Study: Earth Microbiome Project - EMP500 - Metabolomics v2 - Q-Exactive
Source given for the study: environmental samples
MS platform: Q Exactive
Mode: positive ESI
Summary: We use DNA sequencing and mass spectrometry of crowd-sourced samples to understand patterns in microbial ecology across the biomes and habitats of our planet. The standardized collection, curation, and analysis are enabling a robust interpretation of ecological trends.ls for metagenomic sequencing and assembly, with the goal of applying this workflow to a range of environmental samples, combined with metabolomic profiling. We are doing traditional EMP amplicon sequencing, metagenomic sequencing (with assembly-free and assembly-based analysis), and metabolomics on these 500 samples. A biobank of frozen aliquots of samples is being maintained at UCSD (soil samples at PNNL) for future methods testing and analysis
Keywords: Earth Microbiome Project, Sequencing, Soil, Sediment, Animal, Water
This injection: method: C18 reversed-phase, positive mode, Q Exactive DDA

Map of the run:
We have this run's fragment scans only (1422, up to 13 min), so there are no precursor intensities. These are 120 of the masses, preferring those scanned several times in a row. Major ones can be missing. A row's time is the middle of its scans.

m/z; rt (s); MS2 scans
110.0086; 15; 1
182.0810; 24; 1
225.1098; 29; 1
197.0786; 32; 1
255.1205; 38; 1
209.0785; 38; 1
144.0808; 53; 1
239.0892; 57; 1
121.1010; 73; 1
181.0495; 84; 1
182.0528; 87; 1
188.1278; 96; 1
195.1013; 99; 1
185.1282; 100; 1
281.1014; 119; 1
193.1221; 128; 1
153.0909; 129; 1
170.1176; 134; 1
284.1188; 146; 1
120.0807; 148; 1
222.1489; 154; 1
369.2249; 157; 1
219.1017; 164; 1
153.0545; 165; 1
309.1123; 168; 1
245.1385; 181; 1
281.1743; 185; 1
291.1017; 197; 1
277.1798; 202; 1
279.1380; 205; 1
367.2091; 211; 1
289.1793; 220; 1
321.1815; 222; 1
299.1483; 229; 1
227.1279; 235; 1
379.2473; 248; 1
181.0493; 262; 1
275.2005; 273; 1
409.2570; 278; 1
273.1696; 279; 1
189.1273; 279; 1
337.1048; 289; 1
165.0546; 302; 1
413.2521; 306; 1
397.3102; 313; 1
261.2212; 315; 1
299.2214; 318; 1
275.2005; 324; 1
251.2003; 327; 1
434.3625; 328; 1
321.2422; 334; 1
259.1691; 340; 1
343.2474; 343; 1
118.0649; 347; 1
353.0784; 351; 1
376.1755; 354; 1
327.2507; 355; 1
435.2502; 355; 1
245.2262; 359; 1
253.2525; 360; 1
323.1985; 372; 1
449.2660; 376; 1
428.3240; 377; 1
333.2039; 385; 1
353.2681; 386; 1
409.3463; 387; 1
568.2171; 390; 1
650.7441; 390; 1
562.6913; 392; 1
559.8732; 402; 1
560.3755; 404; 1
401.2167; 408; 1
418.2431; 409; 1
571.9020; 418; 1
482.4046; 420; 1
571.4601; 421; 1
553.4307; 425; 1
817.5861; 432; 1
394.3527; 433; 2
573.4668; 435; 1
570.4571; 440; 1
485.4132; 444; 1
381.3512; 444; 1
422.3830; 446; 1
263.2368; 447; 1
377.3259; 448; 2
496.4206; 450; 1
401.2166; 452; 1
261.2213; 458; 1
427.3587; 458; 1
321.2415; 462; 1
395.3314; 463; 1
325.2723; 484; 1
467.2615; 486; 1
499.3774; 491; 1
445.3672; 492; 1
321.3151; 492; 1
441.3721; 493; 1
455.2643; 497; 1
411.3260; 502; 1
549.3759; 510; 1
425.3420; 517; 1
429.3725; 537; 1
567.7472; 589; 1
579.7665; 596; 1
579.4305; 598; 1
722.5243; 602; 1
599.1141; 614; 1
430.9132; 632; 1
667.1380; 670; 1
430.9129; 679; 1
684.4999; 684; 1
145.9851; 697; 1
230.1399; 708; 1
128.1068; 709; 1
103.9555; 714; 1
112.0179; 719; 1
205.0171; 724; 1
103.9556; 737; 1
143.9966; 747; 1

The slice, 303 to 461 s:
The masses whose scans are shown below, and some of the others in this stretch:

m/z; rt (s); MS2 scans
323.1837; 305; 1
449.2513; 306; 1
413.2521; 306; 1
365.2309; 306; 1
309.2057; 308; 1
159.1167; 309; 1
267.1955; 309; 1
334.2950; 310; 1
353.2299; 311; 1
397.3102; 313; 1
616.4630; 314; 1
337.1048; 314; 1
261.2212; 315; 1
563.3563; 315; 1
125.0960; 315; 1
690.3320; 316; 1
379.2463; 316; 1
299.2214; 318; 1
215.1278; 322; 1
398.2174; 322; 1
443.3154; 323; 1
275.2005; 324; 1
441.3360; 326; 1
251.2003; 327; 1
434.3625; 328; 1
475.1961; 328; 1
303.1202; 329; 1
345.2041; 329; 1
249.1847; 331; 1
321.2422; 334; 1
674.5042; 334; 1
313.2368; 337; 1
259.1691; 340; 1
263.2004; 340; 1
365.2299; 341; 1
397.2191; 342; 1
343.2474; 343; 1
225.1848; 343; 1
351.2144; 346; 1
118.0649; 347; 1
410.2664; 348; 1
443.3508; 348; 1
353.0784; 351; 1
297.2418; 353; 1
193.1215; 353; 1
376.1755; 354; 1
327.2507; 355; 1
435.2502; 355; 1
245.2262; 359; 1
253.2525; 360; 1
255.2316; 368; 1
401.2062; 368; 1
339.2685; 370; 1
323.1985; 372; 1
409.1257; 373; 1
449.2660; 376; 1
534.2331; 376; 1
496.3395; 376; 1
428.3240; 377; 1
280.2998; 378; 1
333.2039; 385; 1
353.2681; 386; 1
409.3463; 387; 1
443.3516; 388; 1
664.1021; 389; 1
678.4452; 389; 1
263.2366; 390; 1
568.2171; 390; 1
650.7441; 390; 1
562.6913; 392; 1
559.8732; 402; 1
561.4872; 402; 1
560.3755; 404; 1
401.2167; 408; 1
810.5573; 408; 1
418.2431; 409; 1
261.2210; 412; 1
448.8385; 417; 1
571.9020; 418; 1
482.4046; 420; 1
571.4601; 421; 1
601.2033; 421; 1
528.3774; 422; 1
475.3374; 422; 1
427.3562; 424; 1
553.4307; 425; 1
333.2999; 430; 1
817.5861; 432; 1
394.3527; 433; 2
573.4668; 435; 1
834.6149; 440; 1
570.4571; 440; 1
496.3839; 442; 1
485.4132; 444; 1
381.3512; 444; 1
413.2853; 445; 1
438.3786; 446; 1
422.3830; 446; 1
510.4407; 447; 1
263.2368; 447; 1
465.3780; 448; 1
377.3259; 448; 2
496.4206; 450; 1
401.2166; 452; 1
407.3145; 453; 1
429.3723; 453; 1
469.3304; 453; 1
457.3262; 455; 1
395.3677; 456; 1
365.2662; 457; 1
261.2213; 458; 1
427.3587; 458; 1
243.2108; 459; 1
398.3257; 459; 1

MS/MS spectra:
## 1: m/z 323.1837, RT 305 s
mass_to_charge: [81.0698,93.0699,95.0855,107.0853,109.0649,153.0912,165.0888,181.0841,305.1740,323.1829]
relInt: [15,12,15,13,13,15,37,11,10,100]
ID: Losses from the precursor: H2O to 305.1740. Fragments with one fitting formula: 153.0912 C9H13O2+, 109.0649 C7H9O+, 107.0853 C8H11+, 95.0855 C7H11+, 93.0699 C7H9+, 81.0698 C6H9+.

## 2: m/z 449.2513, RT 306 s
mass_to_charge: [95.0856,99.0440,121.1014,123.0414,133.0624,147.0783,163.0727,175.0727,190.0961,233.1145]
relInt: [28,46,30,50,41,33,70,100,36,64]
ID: Fragments with one fitting formula: 99.0440 C5H7O2+, 95.0856 C7H11+. Tentative formulas, best first: C23H38NaO7+ 0.17.

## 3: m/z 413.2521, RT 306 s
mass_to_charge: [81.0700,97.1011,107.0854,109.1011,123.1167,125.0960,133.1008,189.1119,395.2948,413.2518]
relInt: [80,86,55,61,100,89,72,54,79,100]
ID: Ion formula probably C22H37O7+.
Annotated peaks:
  413.2518 = precursor
  189.1119 = C9H17O4+
  133.1008 = C10H13+
  125.0960 = C8H13O+
  123.1167 = C9H15+
  109.1011 = C8H13+
  107.0854 = C8H11+
  97.1011 = C7H13+
  81.0700 = C6H9+

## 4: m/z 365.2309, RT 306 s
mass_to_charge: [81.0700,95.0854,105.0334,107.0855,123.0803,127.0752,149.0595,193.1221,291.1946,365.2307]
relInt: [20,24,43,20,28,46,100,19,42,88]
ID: Ion formula probably C21H33O5+. This scan alone may not settle the call.
Annotated peaks:
  365.2307 = precursor
  291.1946 = C18H27O3+ (loss of C3H6O2)
  193.1221 = C12H17O2+
  149.0595 = C9H9O2+
  127.0752 = C7H11O2+
  123.0803 = C8H11O+
  107.0855 = C8H11+
  105.0334 = C7H5O+
  95.0854 = C7H11+
  81.0700 = C6H9+

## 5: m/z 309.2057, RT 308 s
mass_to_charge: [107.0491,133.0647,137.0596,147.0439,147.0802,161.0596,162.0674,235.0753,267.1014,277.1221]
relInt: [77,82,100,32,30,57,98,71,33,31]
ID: Ion formula probably C18H29O4+.
Annotated peaks:
  162.0674 = C10H10O2+•
  161.0596 = C10H9O2+
  147.0802 = C10H11O+
  147.0439 = C9H7O2+
  137.0596 = C8H9O2+
  133.0647 = C9H9O+
  107.0491 = C7H7O+

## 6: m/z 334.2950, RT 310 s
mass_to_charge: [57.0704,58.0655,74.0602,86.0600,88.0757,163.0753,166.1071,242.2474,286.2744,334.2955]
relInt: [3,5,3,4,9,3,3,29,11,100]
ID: C18H40NO4+; most likely C18H39NO4 as [M+H]+. No structure assigned.
Candidates for C18H39NO4 [M+H]+, with the chance of each:
  CCCCCCCCCCCC[N+]([O-])(CCO)CCOCCO (in silico) (0.12)
  3-[2,3-dihydroxypropyl(dodecyl)amino]propane-1,2-diol, CCCCCCCCCCCCN(CC(O)CO)CC(O)CO (0.11)
  none of these (0.77)
Annotated peaks:
  334.2955 = precursor
  286.2744 = C17H36NO2+ (loss of CH4O2)
  242.2474 = C15H32NO+ (loss of C3H8O3)
  166.1071 = C6H16NO4+
  88.0757 = C4H10NO+
  86.0600 = C4H8NO+
  74.0602 = C3H8NO+
  58.0655 = C3H8N+
  57.0704 = C4H9+

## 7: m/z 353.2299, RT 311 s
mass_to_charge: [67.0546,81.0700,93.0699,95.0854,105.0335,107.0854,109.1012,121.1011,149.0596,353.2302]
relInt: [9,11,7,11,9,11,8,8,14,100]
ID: Ion formula probably C18H34NaO5+.
Annotated peaks:
  353.2302 = precursor
  149.0596 = C9H9O2+
  109.1012 = C8H13+
  107.0854 = C8H11+
  105.0335 = C7H5O+
  95.0854 = C7H11+
  93.0699 = C7H9+
  81.0700 = C6H9+
  67.0546 = C5H7+

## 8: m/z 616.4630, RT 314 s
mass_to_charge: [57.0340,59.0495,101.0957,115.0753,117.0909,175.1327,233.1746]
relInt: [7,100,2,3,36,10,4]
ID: [M+NH4]+ of C30H62O11, probably PPG (10), CC(O)COC(C)COC(C)COC(C)COC(C)COC(C)COC(C)COC(C)COC(C)COC(C)CO. Likely class: Organooxygen compounds.
Candidates for C30H62O11 [M+NH4]+, with the chance of each:
  PPG (10), CC(O)COC(C)COC(C)COC(C)COC(C)COC(C)COC(C)COC(C)COC(C)COC(C)CO (0.81)
  CC(O)COC(C)COC(C)COC(C)COC(C)COCC(C)OCC(C)OCC(C)OCC(C)OCC(C)O (0.06)
  none of these (0.13)
Annotated peaks:
  233.1746 = C12H25O4+
  175.1327 = C9H19O3+
  117.0909 = C6H13O2+
  59.0495 = C3H7O+
  57.0340 = C3H5O+

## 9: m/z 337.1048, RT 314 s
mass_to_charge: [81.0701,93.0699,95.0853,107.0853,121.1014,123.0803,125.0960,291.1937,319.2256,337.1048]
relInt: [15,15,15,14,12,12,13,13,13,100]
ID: C18H18NaO5+; most likely C18H18O5 as [M+Na]+. No structure assigned.
Annotated peaks:
  337.1048 = precursor
  125.0960 = C8H13O+
  123.0803 = C8H11O+
  107.0853 = C8H11+
  95.0853 = C7H11+
  93.0699 = C7H9+
  81.0701 = C6H9+

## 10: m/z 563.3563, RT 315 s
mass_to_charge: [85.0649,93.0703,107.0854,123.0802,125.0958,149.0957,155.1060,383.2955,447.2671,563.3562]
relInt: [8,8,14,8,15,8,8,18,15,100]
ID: Ion formula probably C30H52NaO8+. This scan alone may not settle the call.
Candidates for C30H52O8 [M+Na]+, with the chance of each:
  CC(C)(O)C=CCC(C)(O)C1CCC(C)(C2CCC(C3(C)CCC(C(C)(O)CC=CC(C)(C)OO)O3)O2)O1 (0.15)
  none of these (0.85)
Annotated peaks:
  563.3562 = precursor
  155.1060 = C9H15O2+
  149.0957 = C10H13O+
  125.0958 = C8H13O+
  123.0802 = C8H11O+
  107.0854 = C8H11+
  93.0703 = C7H9+
  85.0649 = C5H9O+

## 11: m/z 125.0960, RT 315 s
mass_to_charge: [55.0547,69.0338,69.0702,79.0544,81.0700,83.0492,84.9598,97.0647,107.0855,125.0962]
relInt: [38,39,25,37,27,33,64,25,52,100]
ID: C8H13O+; most likely C8H12O as [M+H]+. No structure assigned.
Annotated peaks:
  125.0962 = precursor
  107.0855 = C8H11+ (loss of H2O)
  97.0647 = C6H9O+ (loss of C2H4)
  83.0492 = C5H7O+ (loss of C3H6)
  81.0700 = C6H9+ (loss of C2H4O)
  79.0544 = C6H7+ (loss of C2H6O)
  69.0702 = C5H9+ (loss of C3H4O)
  69.0338 = C4H5O+ (loss of C4H8)
  55.0547 = C4H7+ (loss of C4H6O)

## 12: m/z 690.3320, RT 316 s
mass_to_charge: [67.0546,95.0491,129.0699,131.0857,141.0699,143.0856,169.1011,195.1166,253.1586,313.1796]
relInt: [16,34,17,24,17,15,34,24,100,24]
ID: C32H52NO15+; most likely C32H48O15 as [M+NH4]+. No structure assigned.
Annotated peaks:
  313.1796 = C20H25O3+
  253.1586 = C18H21O+
  195.1166 = C15H15+
  169.1011 = C13H13+
  143.0856 = C11H11+
  141.0699 = C11H9+
  131.0857 = C10H11+
  129.0699 = C10H9+
  95.0491 = C6H7O+
  67.0546 = C5H7+

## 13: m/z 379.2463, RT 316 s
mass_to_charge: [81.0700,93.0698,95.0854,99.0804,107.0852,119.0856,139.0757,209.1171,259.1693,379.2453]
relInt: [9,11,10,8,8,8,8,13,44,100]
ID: Fragments with one fitting formula: 139.0757 C8H11O2+, 119.0856 C9H11+, 107.0852 C8H11+, 99.0804 C6H11O+, 95.0854 C7H11+, 93.0698 C7H9+, 81.0700 C6H9+. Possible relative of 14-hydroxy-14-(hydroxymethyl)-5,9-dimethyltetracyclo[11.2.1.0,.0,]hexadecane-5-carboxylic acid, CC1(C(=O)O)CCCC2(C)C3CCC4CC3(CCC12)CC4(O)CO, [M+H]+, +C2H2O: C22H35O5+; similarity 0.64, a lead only.

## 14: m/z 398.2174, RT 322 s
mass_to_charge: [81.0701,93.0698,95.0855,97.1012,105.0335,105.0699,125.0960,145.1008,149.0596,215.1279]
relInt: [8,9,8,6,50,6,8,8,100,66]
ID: C20H32NO7+; most likely C20H28O7 as [M+NH4]+. No structure assigned. Likely class: Benzene and substituted derivatives.
Candidates for C20H28O7 [M+NH4]+, with the chance of each:
  O=C(O)CCCCCCCC(=O)OCCOCCOC(=O)c1ccccc1 (in silico) (0.20)
  none of these (0.80)
Annotated peaks:
  215.1279 = C11H19O4+
  149.0596 = C9H9O2+
  145.1008 = C11H13+
  125.0960 = C8H13O+
  105.0699 = C8H9+
  105.0335 = C7H5O+
  97.1012 = C7H13+
  95.0855 = C7H11+
  93.0698 = C7H9+
  81.0701 = C6H9+

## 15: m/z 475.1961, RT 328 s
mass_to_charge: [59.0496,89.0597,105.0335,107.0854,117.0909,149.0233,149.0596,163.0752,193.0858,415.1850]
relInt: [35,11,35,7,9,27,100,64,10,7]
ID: Ion formula probably C25H31O9+.
Annotated peaks:
  193.0858 = C11H13O3+
  163.0752 = C10H11O2+
  149.0596 = C9H9O2+
  149.0233 = C8H5O3+
  117.0909 = C6H13O2+
  107.0854 = C8H11+
  105.0335 = C7H5O+
  89.0597 = C4H9O2+
  59.0496 = C3H7O+

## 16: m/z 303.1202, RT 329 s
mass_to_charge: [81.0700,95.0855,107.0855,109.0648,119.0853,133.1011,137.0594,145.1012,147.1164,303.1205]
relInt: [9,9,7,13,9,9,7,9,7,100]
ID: C15H20NaO5+; most likely C15H20O5 as [M+Na]+. No structure assigned.
Annotated peaks:
  303.1205 = precursor
  147.1164 = C11H15+
  145.1012 = C11H13+
  137.0594 = C8H9O2+
  133.1011 = C10H13+
  119.0853 = C9H11+
  109.0648 = C7H9O+
  107.0855 = C8H11+
  95.0855 = C7H11+
  81.0700 = C6H9+

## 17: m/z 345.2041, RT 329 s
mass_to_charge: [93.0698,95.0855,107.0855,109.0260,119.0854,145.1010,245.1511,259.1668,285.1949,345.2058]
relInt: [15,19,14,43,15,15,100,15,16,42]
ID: C19H30NaO4+; most likely C19H30O4 as [M+Na]+. No structure assigned.
Annotated peaks:
  345.2058 = precursor
  259.1668 = C15H24NaO2+ (loss of C4H6O2)
  245.1511 = C14H22NaO2+
  145.1010 = C11H13+
  119.0854 = C9H11+
  109.0260 = C4H6NaO2+
  107.0855 = C8H11+
  95.0855 = C7H11+
  93.0698 = C7H9+

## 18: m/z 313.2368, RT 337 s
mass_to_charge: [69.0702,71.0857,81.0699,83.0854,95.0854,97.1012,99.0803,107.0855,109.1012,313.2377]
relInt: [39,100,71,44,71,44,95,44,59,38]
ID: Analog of MG 16:1; mass difference -16.0313, -CH4. (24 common, 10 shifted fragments) So [M+H]+ of C18H32O4. The scaffold is a hypothesis.
Annotated peaks:
  313.2377 = precursor
  109.1012 = C8H13+
  107.0855 = C8H11+
  97.1012 = C7H13+
  95.0854 = C7H11+
  83.0854 = C6H11+
  81.0699 = C6H9+
  71.0857 = C5H11+
  69.0702 = C5H9+

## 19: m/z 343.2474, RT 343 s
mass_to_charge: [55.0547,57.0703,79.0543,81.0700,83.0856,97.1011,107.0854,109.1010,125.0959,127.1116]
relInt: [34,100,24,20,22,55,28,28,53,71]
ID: Ion formula C19H35O5+; adduct and structure open.
Annotated peaks:
  127.1116 = C8H15O+
  125.0959 = C8H13O+
  109.1010 = C8H13+
  107.0854 = C8H11+
  97.1011 = C7H13+
  83.0856 = C6H11+
  81.0700 = C6H9+
  79.0543 = C6H7+
  57.0703 = C4H9+
  55.0547 = C4H7+

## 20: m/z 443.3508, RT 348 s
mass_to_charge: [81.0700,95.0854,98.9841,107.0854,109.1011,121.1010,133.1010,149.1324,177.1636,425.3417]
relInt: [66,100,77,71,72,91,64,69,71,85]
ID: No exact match. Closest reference: Panaxatriol, CC1(C)CCCC(C)(C2CCC3(C)C2C(O)CC2C4(C)CCC(O)C(C)(C)C4C(O)CC23C)O1 ([M+H-H2O]+ 459.3833), shifted by -16.0313 (-CH4). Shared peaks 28, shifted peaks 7. Ion formula C29H47O3+. The formula is firmer than the structure.
Annotated peaks:
  425.3417 = C29H45O2+ (loss of H2O)
  177.1636 = C13H21+
  149.1324 = C11H17+
  133.1010 = C10H13+
  109.1011 = C8H13+
  107.0854 = C8H11+
  95.0854 = C7H11+
  81.0700 = C6H9+

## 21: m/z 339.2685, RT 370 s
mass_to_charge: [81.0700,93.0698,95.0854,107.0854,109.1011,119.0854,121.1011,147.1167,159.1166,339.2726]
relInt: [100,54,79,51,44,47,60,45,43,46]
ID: Ion formula C24H35O+; adduct and structure open.
Annotated peaks:
  159.1166 = C12H15+
  147.1167 = C11H15+
  119.0854 = C9H11+
  109.1011 = C8H13+
  107.0854 = C8H11+
  95.0854 = C7H11+
  93.0698 = C7H9+
  81.0700 = C6H9+

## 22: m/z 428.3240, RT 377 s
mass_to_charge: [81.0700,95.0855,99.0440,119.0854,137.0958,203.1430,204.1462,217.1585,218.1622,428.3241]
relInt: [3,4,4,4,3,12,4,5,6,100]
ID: Ion formula probably C28H43O3+. What was isolated is the M+1 isotope of that ion.

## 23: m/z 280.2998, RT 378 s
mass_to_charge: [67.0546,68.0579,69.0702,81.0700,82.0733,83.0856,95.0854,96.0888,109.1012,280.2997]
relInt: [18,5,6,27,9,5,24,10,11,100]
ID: Ion formula C19H38N+; adduct and structure open.
Annotated peaks:
  280.2997 = precursor
  109.1012 = C8H13+
  95.0854 = C7H11+
  83.0856 = C6H11+
  81.0700 = C6H9+
  69.0702 = C5H9+
  67.0546 = C5H7+

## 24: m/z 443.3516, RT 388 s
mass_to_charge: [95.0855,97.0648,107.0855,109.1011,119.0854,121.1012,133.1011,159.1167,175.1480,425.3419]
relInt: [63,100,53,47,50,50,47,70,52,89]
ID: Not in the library, but it fragments like 22-Hydoxy-2-hopen-1-one (CC(C)(O)C1CCC2(C)C1CCC1(C)C2CCC2C3(C)C(=O)C=CC(C)(C)C3CCC21C) offset by +1.9793 = +O -CH2. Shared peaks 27, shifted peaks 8. Likely C29H46O3, observed as [M+H]+. The formula is firmer than the structure.
Annotated peaks:
  425.3419 = C29H45O2+ (loss of H2O)
  175.1480 = C13H19+
  159.1167 = C12H15+
  133.1011 = C10H13+
  119.0854 = C9H11+
  109.1011 = C8H13+
  107.0855 = C8H11+
  97.0648 = C6H9O+
  95.0855 = C7H11+

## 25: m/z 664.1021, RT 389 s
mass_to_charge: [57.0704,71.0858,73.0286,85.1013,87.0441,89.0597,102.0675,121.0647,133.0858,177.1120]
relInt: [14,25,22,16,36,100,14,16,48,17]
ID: Fragments with one fitting formula: 133.0858 C6H13O3+, 121.0647 C8H9O+, 89.0597 C4H9O2+, 87.0441 C4H7O2+, 85.1013 C6H13+, 73.0286 C3H5O2+, 71.0858 C5H11+, 57.0704 C4H9+. Tentative formulas, best first: C29H31BrNO12+ 0.11.

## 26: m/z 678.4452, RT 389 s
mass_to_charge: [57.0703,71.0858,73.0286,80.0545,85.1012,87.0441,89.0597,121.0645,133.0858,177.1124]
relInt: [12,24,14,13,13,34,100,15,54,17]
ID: C34H64NO12+; most likely C34H60O12 as [M+NH4]+. No structure assigned.
Candidates for C34H60O12 [M+NH4]+, with the chance of each:
  CCCCCCCCCc1ccc(OCCOCCOCCOCCOCCOCCOCCOCCOCCOC(=O)O)cc1 (in silico) (0.08)
  CCCCCCCCc1ccc(OCCOCCOCCOCCOCCOCCOCCOCCOCCOCC(=O)O)cc1 (0.04)
  CCCCCCCC(=O)c1ccc(OCCOCCOCCOCCOCCOCCOCCOCCOCCOCCO)cc1 (0.04)
  none of these (0.84)
Annotated peaks:
  177.1124 = C8H17O4+
  133.0858 = C6H13O3+
  121.0645 = C8H9O+
  89.0597 = C4H9O2+
  87.0441 = C4H7O2+
  85.1012 = C6H13+
  73.0286 = C3H5O2+
  71.0858 = C5H11+
  57.0703 = C4H9+

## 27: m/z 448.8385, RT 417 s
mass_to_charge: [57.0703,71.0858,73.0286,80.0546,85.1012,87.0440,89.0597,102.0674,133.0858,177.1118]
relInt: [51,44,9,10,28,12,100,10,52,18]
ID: Fragments with one fitting formula: 133.0858 C6H13O3+, 89.0597 C4H9O2+, 87.0440 C4H7O2+, 85.1012 C6H13+, 73.0286 C3H5O2+, 71.0858 C5H11+, 57.0703 C4H9+.

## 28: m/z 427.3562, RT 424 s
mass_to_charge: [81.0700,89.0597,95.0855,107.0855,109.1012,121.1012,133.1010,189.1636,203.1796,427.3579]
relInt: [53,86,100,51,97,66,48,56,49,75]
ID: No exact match. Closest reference: 24(S)-hydroxycholesterol, CC(C)C(O)CCC(C)C1CCC2C3CC=C4CC(O)CCC4(C)C3CCC12C ([M+H-H2O]+ 385.3465), shifted by +42.0106 (+C2H2O). (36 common, 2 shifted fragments) Ion formula C29H47O2+. The scaffold is a hypothesis.
Annotated peaks:
  427.3579 = precursor
  203.1796 = C15H23+
  189.1636 = C14H21+
  133.1010 = C10H13+
  109.1012 = C8H13+
  107.0855 = C8H11+
  95.0855 = C7H11+
  81.0700 = C6H9+

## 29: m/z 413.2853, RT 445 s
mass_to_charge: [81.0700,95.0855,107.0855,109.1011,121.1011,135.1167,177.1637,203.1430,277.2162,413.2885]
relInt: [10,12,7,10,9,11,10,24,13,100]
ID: Fragments with one fitting formula: 135.1167 C10H15+, 109.1011 C8H13+, 107.0855 C8H11+, 95.0855 C7H11+, 81.0700 C6H9+. Tentative formulas, best first: C18H41N2O8+ 0.11.

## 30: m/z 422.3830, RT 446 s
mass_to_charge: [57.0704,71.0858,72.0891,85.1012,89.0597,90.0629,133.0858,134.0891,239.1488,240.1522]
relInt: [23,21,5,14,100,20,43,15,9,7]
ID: [M+NH4]+ of C23H48O5; a weak lead is 2-[2-[2-(2-pentadecoxyethoxy)ethoxy]ethoxy]ethanol, CCCCCCCCCCCCCCCOCCOCCOCCOCCO or something close to it. Likely class: Organooxygen compounds.
Annotated peaks:
  85.1012 = C6H13+
  71.0858 = C5H11+
  57.0704 = C4H9+

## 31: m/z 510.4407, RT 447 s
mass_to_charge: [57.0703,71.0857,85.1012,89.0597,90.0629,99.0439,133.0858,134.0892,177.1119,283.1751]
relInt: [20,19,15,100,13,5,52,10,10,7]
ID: Fragments with one fitting formula: 133.0858 C6H13O3+, 89.0597 C4H9O2+, 85.1012 C6H13+, 71.0857 C5H11+, 57.0703 C4H9+.

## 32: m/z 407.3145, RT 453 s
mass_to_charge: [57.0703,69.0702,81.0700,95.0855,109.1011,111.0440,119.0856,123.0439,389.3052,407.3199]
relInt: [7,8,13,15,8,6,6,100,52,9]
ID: Ion formula probably C25H43O4+. This ion alone may not settle the call.
Annotated peaks:
  407.3199 = precursor
  389.3052 = C25H41O3+ (loss of H2O)
  123.0439 = C7H7O2+
  119.0856 = C9H11+
  111.0440 = C6H7O2+
  109.1011 = C8H13+
  95.0855 = C7H11+
  81.0700 = C6H9+
  69.0702 = C5H9+
  57.0703 = C4H9+

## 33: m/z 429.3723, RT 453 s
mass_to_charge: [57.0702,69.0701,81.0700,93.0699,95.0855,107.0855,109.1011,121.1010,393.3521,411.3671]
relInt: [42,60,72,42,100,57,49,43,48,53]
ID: [M+H]+ of C29H48O2; a weak lead is CCC(CCC(C)C1CCC2C3C(=O)C=C4CC(O)CCC4(C)C3CCC12C)C(C)C or something close to it. Likely class: Steroids and steroid derivatives.
Candidates for C29H48O2 [M+H]+, with the chance of each:
  CCC(CCC(C)C1CCC2C3C(=O)C=C4CC(O)CCC4(C)C3CCC12C)C(C)C (0.28)
  Stigmastane-3,6-dione, CCC(CCC(C)C1CCC2C3CC(=O)C4CC(=O)CCC4(C)C3CCC12C)C(C)C (0.08)
  CCC(CCC(C)C1CCC2C3C(C=O)=C4CC(O)CCC4(C)C3CCC12C)C(C)C (0.04)
  CCC(CCC(C)C1CCC2C3C(=O)C(=O)C4CCCCC4(C)C3CCC12C)C(C)C (0.03)
  none of these (0.57)
Annotated peaks:
  393.3521 = C29H45+ (loss of 2 H2O)
  109.1011 = C8H13+
  107.0855 = C8H11+
  95.0855 = C7H11+
  93.0699 = C7H9+
  81.0700 = C6H9+
  69.0701 = C5H9+
  57.0702 = C4H9+

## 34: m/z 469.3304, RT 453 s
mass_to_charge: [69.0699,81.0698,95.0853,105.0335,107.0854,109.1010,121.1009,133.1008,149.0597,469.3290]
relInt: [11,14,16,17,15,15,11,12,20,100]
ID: Ion formula probably C30H45O4+. This scan alone may not settle the call.
Annotated peaks:
  469.3290 = precursor
  149.0597 = C9H9O2+
  133.1008 = C10H13+
  109.1010 = C8H13+
  107.0854 = C8H11+
  105.0335 = C7H5O+
  95.0853 = C7H11+
  81.0698 = C6H9+
  69.0699 = C5H9+

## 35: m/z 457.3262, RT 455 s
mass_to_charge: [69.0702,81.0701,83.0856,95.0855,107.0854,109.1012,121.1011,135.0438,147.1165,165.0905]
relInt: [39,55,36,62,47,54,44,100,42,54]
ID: Fragments with one fitting formula: 147.1165 C11H15+, 109.1012 C8H13+, 107.0854 C8H11+, 95.0855 C7H11+, 83.0856 C6H11+, 81.0701 C6H9+, 69.0702 C5H9+.

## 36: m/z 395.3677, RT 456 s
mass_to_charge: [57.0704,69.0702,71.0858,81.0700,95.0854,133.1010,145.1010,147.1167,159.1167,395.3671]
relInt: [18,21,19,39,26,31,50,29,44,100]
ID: C29H47+; most likely C29H50O2 as [M+H-2H2O]+. No structure assigned. Likely class: Steroids and steroid derivatives.
Annotated peaks:
  395.3671 = precursor
  159.1167 = C12H15+
  147.1167 = C11H15+
  145.1010 = C11H13+
  133.1010 = C10H13+
  95.0854 = C7H11+
  81.0700 = C6H9+
  71.0858 = C5H11+
  69.0702 = C5H9+
  57.0704 = C4H9+

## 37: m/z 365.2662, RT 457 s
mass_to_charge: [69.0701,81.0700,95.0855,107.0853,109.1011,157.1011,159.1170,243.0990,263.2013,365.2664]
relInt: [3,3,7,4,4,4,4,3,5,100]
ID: Ion formula probably C20H38NaO4+. This ion alone may not settle the call.
Annotated peaks:
  365.2664 = precursor
  263.2013 = C17H27O2+
  159.1170 = C12H15+
  157.1011 = C12H13+
  109.1011 = C8H13+
  107.0853 = C8H11+
  95.0855 = C7H11+
  81.0700 = C6H9+
  69.0701 = C5H9+

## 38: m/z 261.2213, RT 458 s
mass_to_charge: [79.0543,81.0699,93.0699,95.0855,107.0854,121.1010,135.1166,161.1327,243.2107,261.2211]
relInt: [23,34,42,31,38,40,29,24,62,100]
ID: Tentatively the lipid FA 18:3 (C18H30O2, [M+H-H2O]+).
Annotated peaks:
  261.2211 = precursor
  243.2107 = C18H27+ (loss of H2O)
  161.1327 = C12H17+
  135.1166 = C10H15+
  107.0854 = C8H11+
  95.0855 = C7H11+
  93.0699 = C7H9+
  81.0699 = C6H9+
  79.0543 = C6H7+

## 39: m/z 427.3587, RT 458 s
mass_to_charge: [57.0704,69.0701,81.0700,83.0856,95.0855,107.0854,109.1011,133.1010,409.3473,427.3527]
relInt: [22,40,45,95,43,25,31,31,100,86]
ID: Level 3: related to the [M+H-H2O]+ ion of cholestan-6-oxo-3,5-diol (LMST01010126), CC(C)CCCC(C)C1CCC2C3CC(=O)C4(O)CC(O)CCC4(C)C3CCC12C, with +C2H2 (+26.0157 Da). (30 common, 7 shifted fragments) That gives C29H47O2+. Likely change: C2H2 more (two carbons and a double bond). Treat the relationship as a lead only.
Annotated peaks:
  427.3527 = precursor
  409.3473 = C29H45O+ (loss of H2O)
  133.1010 = C10H13+
  109.1011 = C8H13+
  107.0854 = C8H11+
  95.0855 = C7H11+
  83.0856 = C6H11+
  81.0700 = C6H9+
  69.0701 = C5H9+
  57.0704 = C4H9+

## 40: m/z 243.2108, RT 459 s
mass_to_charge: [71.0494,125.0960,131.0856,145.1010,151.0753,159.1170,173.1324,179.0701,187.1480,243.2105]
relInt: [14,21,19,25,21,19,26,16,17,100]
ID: Elutes with scan 38, and the two masses fit one molecule, C18H30O2, as [M+H-H2O]+ there and [M+H-2H2O]+ here. So this ion is probably C18H27+.
Annotated peaks:
  243.2105 = precursor
  187.1480 = C14H19+ (loss of C4H8)
  173.1324 = C13H17+ (loss of C5H10)
  159.1170 = C12H15+ (loss of C6H12)
  145.1010 = C11H13+ (loss of C7H14)
  131.0856 = C10H11+

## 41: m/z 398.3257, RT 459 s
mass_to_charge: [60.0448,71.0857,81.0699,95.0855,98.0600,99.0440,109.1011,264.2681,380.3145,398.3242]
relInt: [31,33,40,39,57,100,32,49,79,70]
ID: Ion formula probably C23H44NO4+.
Annotated peaks:
  398.3242 = precursor
  380.3145 = C23H42NO3+ (loss of H2O)
  264.2681 = C18H34N+
  109.1011 = C8H13+
  99.0440 = C5H7O2+
  98.0600 = C5H8NO+
  95.0855 = C7H11+
  81.0699 = C6H9+
  71.0857 = C5H11+
  60.0448 = C2H6NO+

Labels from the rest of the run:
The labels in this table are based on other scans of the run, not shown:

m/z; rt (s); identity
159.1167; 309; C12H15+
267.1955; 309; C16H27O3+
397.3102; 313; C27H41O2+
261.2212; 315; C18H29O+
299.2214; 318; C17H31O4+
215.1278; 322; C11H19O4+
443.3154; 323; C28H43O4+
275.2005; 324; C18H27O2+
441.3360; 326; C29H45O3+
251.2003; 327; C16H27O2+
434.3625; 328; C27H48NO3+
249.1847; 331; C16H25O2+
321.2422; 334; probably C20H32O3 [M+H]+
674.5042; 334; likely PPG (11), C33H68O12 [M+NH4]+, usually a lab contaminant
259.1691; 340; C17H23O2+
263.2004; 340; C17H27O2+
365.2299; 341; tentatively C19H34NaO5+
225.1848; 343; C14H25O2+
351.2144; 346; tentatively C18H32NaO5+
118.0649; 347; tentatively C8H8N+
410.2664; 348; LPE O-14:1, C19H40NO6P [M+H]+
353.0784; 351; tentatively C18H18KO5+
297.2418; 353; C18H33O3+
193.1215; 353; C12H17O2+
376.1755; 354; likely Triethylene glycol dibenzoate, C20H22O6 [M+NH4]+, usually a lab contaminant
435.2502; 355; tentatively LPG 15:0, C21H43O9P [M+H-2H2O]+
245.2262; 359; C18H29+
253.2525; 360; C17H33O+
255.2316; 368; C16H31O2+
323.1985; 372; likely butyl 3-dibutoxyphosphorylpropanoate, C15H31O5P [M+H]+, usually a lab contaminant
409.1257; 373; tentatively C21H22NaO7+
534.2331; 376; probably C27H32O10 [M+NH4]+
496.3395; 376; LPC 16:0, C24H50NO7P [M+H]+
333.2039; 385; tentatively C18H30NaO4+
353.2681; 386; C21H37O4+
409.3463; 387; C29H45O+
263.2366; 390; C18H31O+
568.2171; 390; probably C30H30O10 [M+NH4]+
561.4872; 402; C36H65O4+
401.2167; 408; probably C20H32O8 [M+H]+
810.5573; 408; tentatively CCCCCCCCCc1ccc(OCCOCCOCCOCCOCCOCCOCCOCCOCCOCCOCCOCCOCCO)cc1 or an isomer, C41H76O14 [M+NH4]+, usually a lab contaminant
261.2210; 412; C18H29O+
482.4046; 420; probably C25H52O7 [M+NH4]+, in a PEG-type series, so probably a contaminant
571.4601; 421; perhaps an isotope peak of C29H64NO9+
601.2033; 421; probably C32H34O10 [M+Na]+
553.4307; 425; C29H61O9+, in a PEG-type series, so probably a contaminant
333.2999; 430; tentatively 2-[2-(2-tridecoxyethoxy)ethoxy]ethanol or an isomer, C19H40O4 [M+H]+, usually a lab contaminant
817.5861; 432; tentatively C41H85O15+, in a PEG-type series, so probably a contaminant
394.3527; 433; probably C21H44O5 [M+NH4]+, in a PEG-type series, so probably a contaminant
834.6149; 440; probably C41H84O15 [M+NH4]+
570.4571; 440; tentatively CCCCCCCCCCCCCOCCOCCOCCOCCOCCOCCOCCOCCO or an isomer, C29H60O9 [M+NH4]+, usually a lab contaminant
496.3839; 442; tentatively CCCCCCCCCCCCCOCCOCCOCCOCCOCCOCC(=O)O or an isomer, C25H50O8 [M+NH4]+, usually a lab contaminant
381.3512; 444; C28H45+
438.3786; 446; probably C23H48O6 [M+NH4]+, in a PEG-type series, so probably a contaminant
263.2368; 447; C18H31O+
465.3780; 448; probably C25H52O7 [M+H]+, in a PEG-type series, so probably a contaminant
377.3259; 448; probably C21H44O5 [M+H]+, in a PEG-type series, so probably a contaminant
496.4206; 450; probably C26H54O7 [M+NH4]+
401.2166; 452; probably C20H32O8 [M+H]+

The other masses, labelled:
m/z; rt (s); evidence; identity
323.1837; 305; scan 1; not assigned
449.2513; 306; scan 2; not assigned
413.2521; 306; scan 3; tentatively C22H37O7+
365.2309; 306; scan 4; tentatively C21H33O5+
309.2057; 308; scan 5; tentatively C18H29O4+
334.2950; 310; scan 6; probably C18H39NO4 [M+H]+
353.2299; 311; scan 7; tentatively C18H34NaO5+
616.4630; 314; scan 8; likely PPG (10), C30H62O11 [M+NH4]+, usually a lab contaminant
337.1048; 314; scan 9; probably C18H18O5 [M+Na]+
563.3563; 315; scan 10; tentatively C30H52NaO8+
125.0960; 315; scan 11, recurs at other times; probably C8H12O [M+H]+ (perhaps background, or a peak's tail)
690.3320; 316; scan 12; probably C32H48O15 [M+NH4]+
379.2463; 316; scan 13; not assigned
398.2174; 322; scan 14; probably C20H28O7 [M+NH4]+
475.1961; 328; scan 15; tentatively C25H31O9+
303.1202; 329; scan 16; probably C15H20O5 [M+Na]+
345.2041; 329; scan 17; probably C19H30O4 [M+Na]+
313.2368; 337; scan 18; probably C18H32O4 [M+H]+
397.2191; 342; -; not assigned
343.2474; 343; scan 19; C19H35O5+
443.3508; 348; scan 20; C29H47O3+
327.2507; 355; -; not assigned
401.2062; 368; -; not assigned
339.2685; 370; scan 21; C24H35O+
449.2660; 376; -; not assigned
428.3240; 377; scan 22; perhaps an isotope peak of C28H43O3+
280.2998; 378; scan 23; C19H38N+
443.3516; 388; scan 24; probably C29H46O3 [M+H]+
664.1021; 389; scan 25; not assigned
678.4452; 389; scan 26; probably C34H60O12 [M+NH4]+
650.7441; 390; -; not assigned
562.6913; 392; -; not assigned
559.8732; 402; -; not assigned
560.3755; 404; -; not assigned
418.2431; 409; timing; probably [M+NH4]+ of the molecule that gives 401.2167 (C20H32O8)
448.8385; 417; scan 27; not assigned
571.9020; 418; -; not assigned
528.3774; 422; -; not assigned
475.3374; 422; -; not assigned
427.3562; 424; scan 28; C29H47O2+
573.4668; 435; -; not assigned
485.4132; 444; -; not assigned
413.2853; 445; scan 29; not assigned
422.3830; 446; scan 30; tentatively 2-[2-[2-(2-pentadecoxyethoxy)ethoxy]ethoxy]ethanol or an isomer, C23H48O5 [M+NH4]+, usually a lab contaminant
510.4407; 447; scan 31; not assigned
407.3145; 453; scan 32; tentatively C25H43O4+
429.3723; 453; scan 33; tentatively CCC(CCC(C)C1CCC2C3C(=O)C=C4CC(O)CCC4(C)C3CCC12C)C(C)C or an isomer, C29H48O2 [M+H]+
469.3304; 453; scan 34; tentatively C30H45O4+
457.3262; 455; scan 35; not assigned
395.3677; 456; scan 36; probably C29H50O2 [M+H-2H2O]+
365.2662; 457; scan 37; tentatively C20H38NaO4+
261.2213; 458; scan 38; tentatively FA 18:3, C18H30O2 [M+H-H2O]+
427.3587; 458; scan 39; C29H47O2+
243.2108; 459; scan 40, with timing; probably [M+H-2H2O]+ of the molecule that gives 261.2213 (tentatively FA 18:3)
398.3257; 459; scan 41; tentatively C23H44NO4+

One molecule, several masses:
- At 408 s, 2 masses probably come from one molecule, C20H32O8: 401.2167 [M+H]+ and 418.2431 [M+NH4]+.
- At 458 s, 2 masses probably come from one molecule, tentatively FA 18:3 (C18H30O2): 261.2213 [M+H-H2O]+ and 243.2108 [M+H-2H2O]+.